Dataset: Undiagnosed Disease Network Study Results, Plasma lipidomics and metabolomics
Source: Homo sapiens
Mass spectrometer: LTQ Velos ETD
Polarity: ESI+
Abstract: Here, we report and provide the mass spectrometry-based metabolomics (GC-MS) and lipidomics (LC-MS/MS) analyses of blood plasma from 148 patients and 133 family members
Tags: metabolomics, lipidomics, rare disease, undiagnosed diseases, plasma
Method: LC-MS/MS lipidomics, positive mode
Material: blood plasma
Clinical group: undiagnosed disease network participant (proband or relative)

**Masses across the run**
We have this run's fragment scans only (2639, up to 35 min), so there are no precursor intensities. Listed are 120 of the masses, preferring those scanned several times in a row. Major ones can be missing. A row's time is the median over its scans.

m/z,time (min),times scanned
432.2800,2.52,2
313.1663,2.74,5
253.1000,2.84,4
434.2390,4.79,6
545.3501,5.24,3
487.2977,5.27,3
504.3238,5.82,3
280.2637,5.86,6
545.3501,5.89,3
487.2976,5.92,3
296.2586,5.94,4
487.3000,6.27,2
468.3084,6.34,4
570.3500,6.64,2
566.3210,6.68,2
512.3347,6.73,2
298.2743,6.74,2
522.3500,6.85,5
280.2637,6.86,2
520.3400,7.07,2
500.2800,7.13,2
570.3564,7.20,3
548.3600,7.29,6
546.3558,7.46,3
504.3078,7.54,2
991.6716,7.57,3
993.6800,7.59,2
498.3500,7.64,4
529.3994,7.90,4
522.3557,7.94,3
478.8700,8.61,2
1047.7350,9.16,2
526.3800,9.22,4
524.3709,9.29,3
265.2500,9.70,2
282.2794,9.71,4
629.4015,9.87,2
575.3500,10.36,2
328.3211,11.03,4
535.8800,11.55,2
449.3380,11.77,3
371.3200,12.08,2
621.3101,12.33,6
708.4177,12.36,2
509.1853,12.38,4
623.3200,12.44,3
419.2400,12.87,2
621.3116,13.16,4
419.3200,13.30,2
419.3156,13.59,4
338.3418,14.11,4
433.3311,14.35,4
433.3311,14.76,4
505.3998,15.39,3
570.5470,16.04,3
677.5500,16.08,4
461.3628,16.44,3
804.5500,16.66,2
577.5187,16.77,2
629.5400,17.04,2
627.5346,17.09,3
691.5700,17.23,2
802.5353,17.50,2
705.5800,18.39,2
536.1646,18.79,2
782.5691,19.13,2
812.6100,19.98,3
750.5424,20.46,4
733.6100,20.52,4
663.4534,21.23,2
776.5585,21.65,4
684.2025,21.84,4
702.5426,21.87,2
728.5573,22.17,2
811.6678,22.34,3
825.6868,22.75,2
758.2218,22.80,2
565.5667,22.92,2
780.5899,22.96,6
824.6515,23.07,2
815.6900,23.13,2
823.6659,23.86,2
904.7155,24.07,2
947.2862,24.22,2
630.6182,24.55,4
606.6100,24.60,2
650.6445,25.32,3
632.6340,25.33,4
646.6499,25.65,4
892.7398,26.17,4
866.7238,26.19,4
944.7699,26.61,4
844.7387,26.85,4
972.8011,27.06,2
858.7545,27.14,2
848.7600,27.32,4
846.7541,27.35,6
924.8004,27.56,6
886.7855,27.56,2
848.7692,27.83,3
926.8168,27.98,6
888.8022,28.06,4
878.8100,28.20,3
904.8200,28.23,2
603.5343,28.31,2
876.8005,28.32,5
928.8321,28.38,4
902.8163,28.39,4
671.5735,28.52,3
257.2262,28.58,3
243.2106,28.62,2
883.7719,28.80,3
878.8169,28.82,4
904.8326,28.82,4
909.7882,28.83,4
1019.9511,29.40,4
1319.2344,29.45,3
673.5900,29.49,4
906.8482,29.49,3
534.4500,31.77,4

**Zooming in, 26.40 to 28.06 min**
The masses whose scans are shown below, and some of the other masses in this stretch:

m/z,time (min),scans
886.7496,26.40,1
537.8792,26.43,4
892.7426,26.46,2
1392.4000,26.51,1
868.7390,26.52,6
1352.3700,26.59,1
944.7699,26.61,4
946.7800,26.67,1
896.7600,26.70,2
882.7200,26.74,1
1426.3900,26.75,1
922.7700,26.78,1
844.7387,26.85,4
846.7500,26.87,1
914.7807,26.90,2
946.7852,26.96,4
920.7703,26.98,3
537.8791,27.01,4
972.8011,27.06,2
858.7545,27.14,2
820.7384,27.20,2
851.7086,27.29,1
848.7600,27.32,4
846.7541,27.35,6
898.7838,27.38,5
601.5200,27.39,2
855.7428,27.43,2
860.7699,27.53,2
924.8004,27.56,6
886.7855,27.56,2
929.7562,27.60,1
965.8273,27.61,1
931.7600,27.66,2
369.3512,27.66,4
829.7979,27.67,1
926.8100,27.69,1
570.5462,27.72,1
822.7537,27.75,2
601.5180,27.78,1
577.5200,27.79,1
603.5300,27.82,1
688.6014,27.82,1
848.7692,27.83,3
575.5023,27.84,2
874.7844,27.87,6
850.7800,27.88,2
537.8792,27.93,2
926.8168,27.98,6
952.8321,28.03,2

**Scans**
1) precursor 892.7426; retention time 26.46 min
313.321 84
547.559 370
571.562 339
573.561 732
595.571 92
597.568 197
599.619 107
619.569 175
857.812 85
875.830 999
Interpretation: The ion is C57H98NO6+. This scan alone may not settle the call.

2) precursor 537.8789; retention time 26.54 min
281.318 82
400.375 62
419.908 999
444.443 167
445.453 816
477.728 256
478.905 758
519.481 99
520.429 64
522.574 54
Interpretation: Likely inorganic or metal-containing ion. This scan alone may not settle the call. (p = 0.78)

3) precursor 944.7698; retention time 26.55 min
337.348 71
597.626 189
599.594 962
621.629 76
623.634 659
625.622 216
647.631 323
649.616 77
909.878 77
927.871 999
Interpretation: Tentative composition C61H102NO6+.

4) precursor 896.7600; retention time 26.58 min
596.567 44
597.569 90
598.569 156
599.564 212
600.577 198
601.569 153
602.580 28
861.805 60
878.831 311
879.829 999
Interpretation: Tentative composition C57H100NO6+. The selected precursor is its M+2 isotope peak.

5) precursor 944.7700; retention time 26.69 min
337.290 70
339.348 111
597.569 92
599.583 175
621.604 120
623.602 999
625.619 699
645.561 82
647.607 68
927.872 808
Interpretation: Tentative composition C61H102NO6+.

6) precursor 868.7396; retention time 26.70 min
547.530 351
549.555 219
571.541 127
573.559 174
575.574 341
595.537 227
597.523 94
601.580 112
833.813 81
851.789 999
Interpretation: Tentative composition C55H98NO6+. This scan alone may not settle the call.

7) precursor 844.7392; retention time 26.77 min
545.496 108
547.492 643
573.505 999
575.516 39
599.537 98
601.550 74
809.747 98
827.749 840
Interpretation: Tentative composition C53H98NO6+.

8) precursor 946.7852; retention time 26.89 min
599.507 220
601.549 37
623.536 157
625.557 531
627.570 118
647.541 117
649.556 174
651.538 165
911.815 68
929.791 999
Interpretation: The ion is C61H104NO6+. (p = 0.95).
Peaks:
  651.538 C43H71O4+
  649.556 C44H73O3+
  647.541 C44H71O3+
  627.570 C42H75O3+
  625.557 C42H73O3+
  599.507 C42H65NO+•

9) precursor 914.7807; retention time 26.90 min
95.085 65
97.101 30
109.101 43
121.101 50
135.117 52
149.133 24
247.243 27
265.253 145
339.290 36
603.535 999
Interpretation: Tentative composition C57H104NO7+.
Peaks:
  603.535 C39H71O4+
  265.253 C18H33O+
  135.117 C10H15+
  121.101 C9H13+
  109.101 C8H13+
  95.085 C7H11+

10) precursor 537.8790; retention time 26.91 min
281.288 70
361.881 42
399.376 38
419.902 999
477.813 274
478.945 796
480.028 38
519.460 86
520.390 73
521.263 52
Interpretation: Likely inorganic or metal-containing ion. This scan alone may not settle the call. (p = 0.78)

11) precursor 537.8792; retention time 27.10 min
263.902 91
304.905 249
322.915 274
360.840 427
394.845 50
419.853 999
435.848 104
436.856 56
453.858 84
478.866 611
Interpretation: Likely inorganic or metal-containing ion. (p = 0.80)

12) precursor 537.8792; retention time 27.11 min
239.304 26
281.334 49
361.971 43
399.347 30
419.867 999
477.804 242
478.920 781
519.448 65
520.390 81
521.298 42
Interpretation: Likely inorganic or metal-containing ion. This scan alone may not settle the call. (p = 0.78)

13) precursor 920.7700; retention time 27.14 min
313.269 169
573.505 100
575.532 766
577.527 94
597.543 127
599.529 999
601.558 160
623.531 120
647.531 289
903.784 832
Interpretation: Tentative composition C59H102NO6+.

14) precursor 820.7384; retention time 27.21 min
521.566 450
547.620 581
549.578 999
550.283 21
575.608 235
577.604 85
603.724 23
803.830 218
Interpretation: Tentative composition C51H98NO6+. This scan alone may not settle the call.

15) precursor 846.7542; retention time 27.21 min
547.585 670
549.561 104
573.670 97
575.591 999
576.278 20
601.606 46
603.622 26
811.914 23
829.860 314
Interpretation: The ion is C53H100NO6+. This scan alone may not settle the call. Much of the strong signal is not assigned to this ion.

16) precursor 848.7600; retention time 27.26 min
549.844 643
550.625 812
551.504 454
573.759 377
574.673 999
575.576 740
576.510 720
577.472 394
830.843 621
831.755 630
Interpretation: Tentative composition C53H100NO6+. The selected precursor is its M+2 isotope peak.

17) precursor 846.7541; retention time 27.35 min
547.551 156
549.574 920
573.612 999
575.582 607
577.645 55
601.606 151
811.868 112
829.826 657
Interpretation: The ion is C53H100NO6+. This scan alone may not settle the call.

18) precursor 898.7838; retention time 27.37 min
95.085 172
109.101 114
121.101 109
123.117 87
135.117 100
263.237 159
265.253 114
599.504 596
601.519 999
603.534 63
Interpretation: Lipid: TG 54:5 (C57H100O6, [M+NH4]+).
Peaks:
  603.534 C39H71O4+
  601.519 C39H69O4+
  599.504 C39H67O4+
  265.253 C18H33O+
  263.237 C18H31O+
  135.117 C10H15+
  123.117 C9H15+
  121.101 C9H13+
  109.101 C8H13+
  95.085 C7H11+

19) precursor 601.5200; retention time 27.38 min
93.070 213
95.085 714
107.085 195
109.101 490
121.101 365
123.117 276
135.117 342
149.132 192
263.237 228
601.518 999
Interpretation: C39H69O4+; most likely C39H70O5 as [M+H-H2O]+. No structure assigned. (p = 0.85).
Peaks:
  601.518 precursor
  263.237 C18H31O+
  149.132 C11H17+
  135.117 C10H15+
  123.117 C9H15+
  121.101 C9H13+
  109.101 C8H13+
  107.085 C8H11+
  95.085 C7H11+
  93.070 C7H9+

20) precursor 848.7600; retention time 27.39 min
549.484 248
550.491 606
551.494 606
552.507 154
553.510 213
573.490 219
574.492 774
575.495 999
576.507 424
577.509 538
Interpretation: The ion is C53H100NO6+. The selected precursor is its M+2 isotope peak.

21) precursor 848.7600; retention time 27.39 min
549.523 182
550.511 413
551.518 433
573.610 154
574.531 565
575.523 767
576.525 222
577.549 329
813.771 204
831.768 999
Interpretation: Tentative composition C53H100NO6+. The selected precursor is its M+2 isotope peak.

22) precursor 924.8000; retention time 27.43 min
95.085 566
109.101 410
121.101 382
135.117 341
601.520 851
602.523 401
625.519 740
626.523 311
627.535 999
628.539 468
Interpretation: [M+NH4]+ of TG 56:6, C59H102O6 (rule-based lipid annotation).
Peaks:
  627.535 C41H71O4+
  625.519 C41H69O4+
  601.520 C39H69O4+
  135.117 C10H15+
  121.101 C9H13+
  109.101 C8H13+
  95.085 C7H11+

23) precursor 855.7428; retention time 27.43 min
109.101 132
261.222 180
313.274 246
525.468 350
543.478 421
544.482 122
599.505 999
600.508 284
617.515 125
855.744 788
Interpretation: C55H99O6+; most likely C55H98O6 as [M+H]+. No structure assigned. (p = 0.91).
Peaks:
  855.744 precursor
  617.515 C39H69O5+
  599.505 C39H67O4+
  543.478 C36H63O3+
  525.468 C36H61O2+
  313.274 C19H37O3+
  261.222 C18H29O+
  109.101 C8H13+

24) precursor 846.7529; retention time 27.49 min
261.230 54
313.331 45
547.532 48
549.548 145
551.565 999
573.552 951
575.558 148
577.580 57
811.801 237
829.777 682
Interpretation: Tentative composition C53H100NO6+. This scan alone may not settle the call.

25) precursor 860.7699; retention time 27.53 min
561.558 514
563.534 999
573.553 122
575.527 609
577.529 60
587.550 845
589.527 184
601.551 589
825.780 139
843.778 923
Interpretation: The ion is C54H102NO6+. This scan alone may not settle the call.

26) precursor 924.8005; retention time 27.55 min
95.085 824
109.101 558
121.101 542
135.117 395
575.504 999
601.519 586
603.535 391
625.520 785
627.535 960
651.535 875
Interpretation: triacylglycerol; TG 56:6; C59H102O6; [M+NH4]+.
Peaks:
  651.535 C43H71O4+
  627.535 C41H71O4+
  625.520 C41H69O4+
  603.535 C39H71O4+
  601.519 C39H69O4+
  575.504 C37H67O4+
  135.117 C10H15+
  121.101 C9H13+
  109.101 C8H13+
  95.085 C7H11+

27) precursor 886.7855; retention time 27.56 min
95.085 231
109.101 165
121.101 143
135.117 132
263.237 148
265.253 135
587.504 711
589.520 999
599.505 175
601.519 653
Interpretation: [M+NH4]+ of TG 53:4, C56H100O6 (rule-based lipid annotation).
Peaks:
  601.519 C39H69O4+
  599.505 C39H67O4+
  589.520 C38H69O4+
  587.504 C38H67O4+
  265.253 C18H33O+
  263.237 C18H31O+
  135.117 C10H15+
  121.101 C9H13+
  109.101 C8H13+
  95.085 C7H11+

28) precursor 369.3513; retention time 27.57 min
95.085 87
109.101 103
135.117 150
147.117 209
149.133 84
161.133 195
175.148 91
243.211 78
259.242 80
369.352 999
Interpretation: The ion is C27H45+. (p = 1.00).
Peaks:
  369.352 precursor
  259.242 C19H31+ (C8H14 lost)
  243.211 C18H27+ (C9H18 lost)
  175.148 C13H19+ (C14H26 lost)
  161.133 C12H17+
  149.133 C11H17+
  147.117 C11H15+
  135.117 C10H15+
  109.101 C8H13+
  95.085 C7H11+

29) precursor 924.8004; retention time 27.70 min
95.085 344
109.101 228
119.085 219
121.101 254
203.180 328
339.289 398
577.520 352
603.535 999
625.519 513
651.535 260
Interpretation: Level 3: TG 56:6 | C59H102O6 | [M+NH4]+.
Peaks:
  651.535 C43H71O4+
  625.519 C41H69O4+
  603.535 C39H71O4+
  577.520 C37H69O4+
  339.289 C21H39O3+
  203.180 C15H23+
  121.101 C9H13+
  119.085 C9H11+
  109.101 C8H13+
  95.085 C7H11+

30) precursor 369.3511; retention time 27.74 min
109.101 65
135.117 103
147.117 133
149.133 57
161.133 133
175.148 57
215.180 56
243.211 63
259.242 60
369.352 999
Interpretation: The ion is C27H45+. (p = 1.00).
Peaks:
  369.352 precursor
  259.242 C19H31+ (C8H14 lost)
  243.211 C18H27+ (C9H18 lost)
  215.180 C16H23+ (C11H22 lost)
  175.148 C13H19+ (C14H26 lost)
  161.133 C12H17+
  149.133 C11H17+
  147.117 C11H15+
  135.117 C10H15+
  109.101 C8H13+

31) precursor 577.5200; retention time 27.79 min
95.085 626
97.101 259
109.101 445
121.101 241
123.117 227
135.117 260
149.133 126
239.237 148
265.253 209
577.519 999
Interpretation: The ion is C37H69O4+. (p = 1.00). Likely class: Glycerolipids.
Peaks:
  577.519 precursor
  265.253 C18H33O+
  239.237 C16H31O+
  149.133 C11H17+
  135.117 C10H15+
  123.117 C9H15+
  121.101 C9H13+
  109.101 C8H13+
  97.101 C7H13+
  95.085 C7H11+

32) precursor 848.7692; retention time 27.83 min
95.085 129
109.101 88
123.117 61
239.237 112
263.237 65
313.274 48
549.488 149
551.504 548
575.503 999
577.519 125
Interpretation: triacylglycerol; TG 50:2; C53H98O6; [M+NH4]+.
Peaks:
  577.519 C37H69O4+
  575.503 C37H67O4+
  551.504 C35H67O4+
  549.488 C35H65O4+
  313.274 C19H37O3+
  263.237 C18H31O+
  239.237 C16H31O+
  123.117 C9H15+
  109.101 C8H13+
  95.085 C7H11+

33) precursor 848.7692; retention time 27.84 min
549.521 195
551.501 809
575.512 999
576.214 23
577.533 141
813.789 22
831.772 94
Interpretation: The ion is C53H102NO6+. (p = 0.96).
Peaks:
  551.501 C35H67O4+

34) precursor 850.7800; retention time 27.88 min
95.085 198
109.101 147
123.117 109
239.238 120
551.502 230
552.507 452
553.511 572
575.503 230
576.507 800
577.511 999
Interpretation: Tentative composition C53H102NO6+. The selected precursor is its M+2 isotope peak.

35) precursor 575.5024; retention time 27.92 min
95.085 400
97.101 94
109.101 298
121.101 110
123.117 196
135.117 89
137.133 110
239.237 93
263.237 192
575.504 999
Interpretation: The ion is C37H67O4+. (p = 0.99).
Peaks:
  575.504 precursor
  263.237 C18H31O+
  239.237 C16H31O+
  137.133 C10H17+
  135.117 C10H15+
  123.117 C9H15+
  121.101 C9H13+
  109.101 C8H13+
  97.101 C7H13+
  95.085 C7H11+

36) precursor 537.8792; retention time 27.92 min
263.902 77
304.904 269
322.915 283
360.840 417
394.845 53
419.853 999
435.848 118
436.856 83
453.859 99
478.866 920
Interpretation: Likely inorganic or metal-containing ion. (p = 0.80)

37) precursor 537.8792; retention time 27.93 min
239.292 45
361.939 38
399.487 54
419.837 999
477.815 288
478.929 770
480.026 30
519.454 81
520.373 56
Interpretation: Likely inorganic or metal-containing ion. This scan alone may not settle the call. (p = 0.78)

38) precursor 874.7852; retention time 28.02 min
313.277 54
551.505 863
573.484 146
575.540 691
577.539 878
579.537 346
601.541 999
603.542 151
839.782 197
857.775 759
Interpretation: Tentative composition C55H104NO6+.
Peaks:
  601.541 C36H73O6+
  579.537 C37H71O4+
  575.540 C38H71O3+
  551.505 C35H67O4+

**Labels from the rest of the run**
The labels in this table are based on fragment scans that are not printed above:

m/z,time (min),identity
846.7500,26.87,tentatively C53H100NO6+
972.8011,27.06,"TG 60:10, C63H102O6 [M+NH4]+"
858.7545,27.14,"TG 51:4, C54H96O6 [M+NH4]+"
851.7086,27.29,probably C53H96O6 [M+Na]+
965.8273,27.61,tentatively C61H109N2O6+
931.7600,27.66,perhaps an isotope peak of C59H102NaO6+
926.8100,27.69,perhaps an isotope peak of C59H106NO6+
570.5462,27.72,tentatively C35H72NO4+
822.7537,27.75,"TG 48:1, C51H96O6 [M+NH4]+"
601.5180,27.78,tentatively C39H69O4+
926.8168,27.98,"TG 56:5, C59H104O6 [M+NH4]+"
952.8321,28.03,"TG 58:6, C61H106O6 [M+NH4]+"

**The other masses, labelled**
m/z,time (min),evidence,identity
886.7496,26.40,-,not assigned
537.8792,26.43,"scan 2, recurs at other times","probably an inorganic or metal-containing ion (perhaps background, or a peak's tail)"
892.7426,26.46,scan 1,probably C57H98NO6+
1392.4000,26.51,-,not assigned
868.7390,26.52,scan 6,tentatively C55H98NO6+
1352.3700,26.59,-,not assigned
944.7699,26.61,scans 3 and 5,tentatively C61H102NO6+
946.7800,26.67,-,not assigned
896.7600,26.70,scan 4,perhaps an isotope peak of C57H100NO6+
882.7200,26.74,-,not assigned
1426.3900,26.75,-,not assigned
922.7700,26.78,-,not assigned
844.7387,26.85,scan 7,tentatively C53H98NO6+
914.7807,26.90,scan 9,tentatively C57H104NO7+
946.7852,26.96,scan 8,C61H104NO6+
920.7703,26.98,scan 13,tentatively C59H102NO6+
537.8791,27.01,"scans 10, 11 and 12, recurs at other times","probably an inorganic or metal-containing ion (perhaps background, or a peak's tail)"
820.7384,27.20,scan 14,tentatively C51H98NO6+
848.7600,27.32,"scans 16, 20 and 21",perhaps an isotope peak of C53H100NO6+
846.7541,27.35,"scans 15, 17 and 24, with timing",probably [M+NH4]+ of the molecule that gives 851.7086 (C53H96O6)
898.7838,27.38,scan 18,"TG 54:5, C57H100O6 [M+NH4]+"
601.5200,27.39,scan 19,probably C39H70O5 [M+H-H2O]+
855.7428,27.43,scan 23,probably C55H98O6 [M+H]+
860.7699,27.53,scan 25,probably C54H102NO6+
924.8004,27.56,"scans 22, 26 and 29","TG 56:6, C59H102O6 [M+NH4]+"
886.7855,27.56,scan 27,"TG 53:4, C56H100O6 [M+NH4]+"
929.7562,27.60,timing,probably [M+Na]+ of the molecule that gives 924.8004 (TG 56:6)
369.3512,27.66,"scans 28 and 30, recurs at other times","C27H45+ (perhaps background, or a peak's tail)"
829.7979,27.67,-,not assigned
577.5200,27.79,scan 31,C37H69O4+
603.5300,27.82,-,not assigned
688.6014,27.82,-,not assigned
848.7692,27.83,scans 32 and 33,"TG 50:2, C53H98O6 [M+NH4]+"
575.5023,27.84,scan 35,C37H67O4+
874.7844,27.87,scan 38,tentatively C55H104NO6+
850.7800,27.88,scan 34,perhaps an isotope peak of C53H102NO6+
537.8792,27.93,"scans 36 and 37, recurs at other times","probably an inorganic or metal-containing ion (perhaps background, or a peak's tail)"

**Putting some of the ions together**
- At 27.29 min, 2 masses probably come from one molecule, C53H96O6: 851.7086 [M+Na]+ and 846.7541 [M+NH4]+.
- At 27.56 min, 2 masses probably come from one molecule, TG 56:6 (C59H102O6): 924.8004 [M+NH4]+ and 929.7562 [M+Na]+.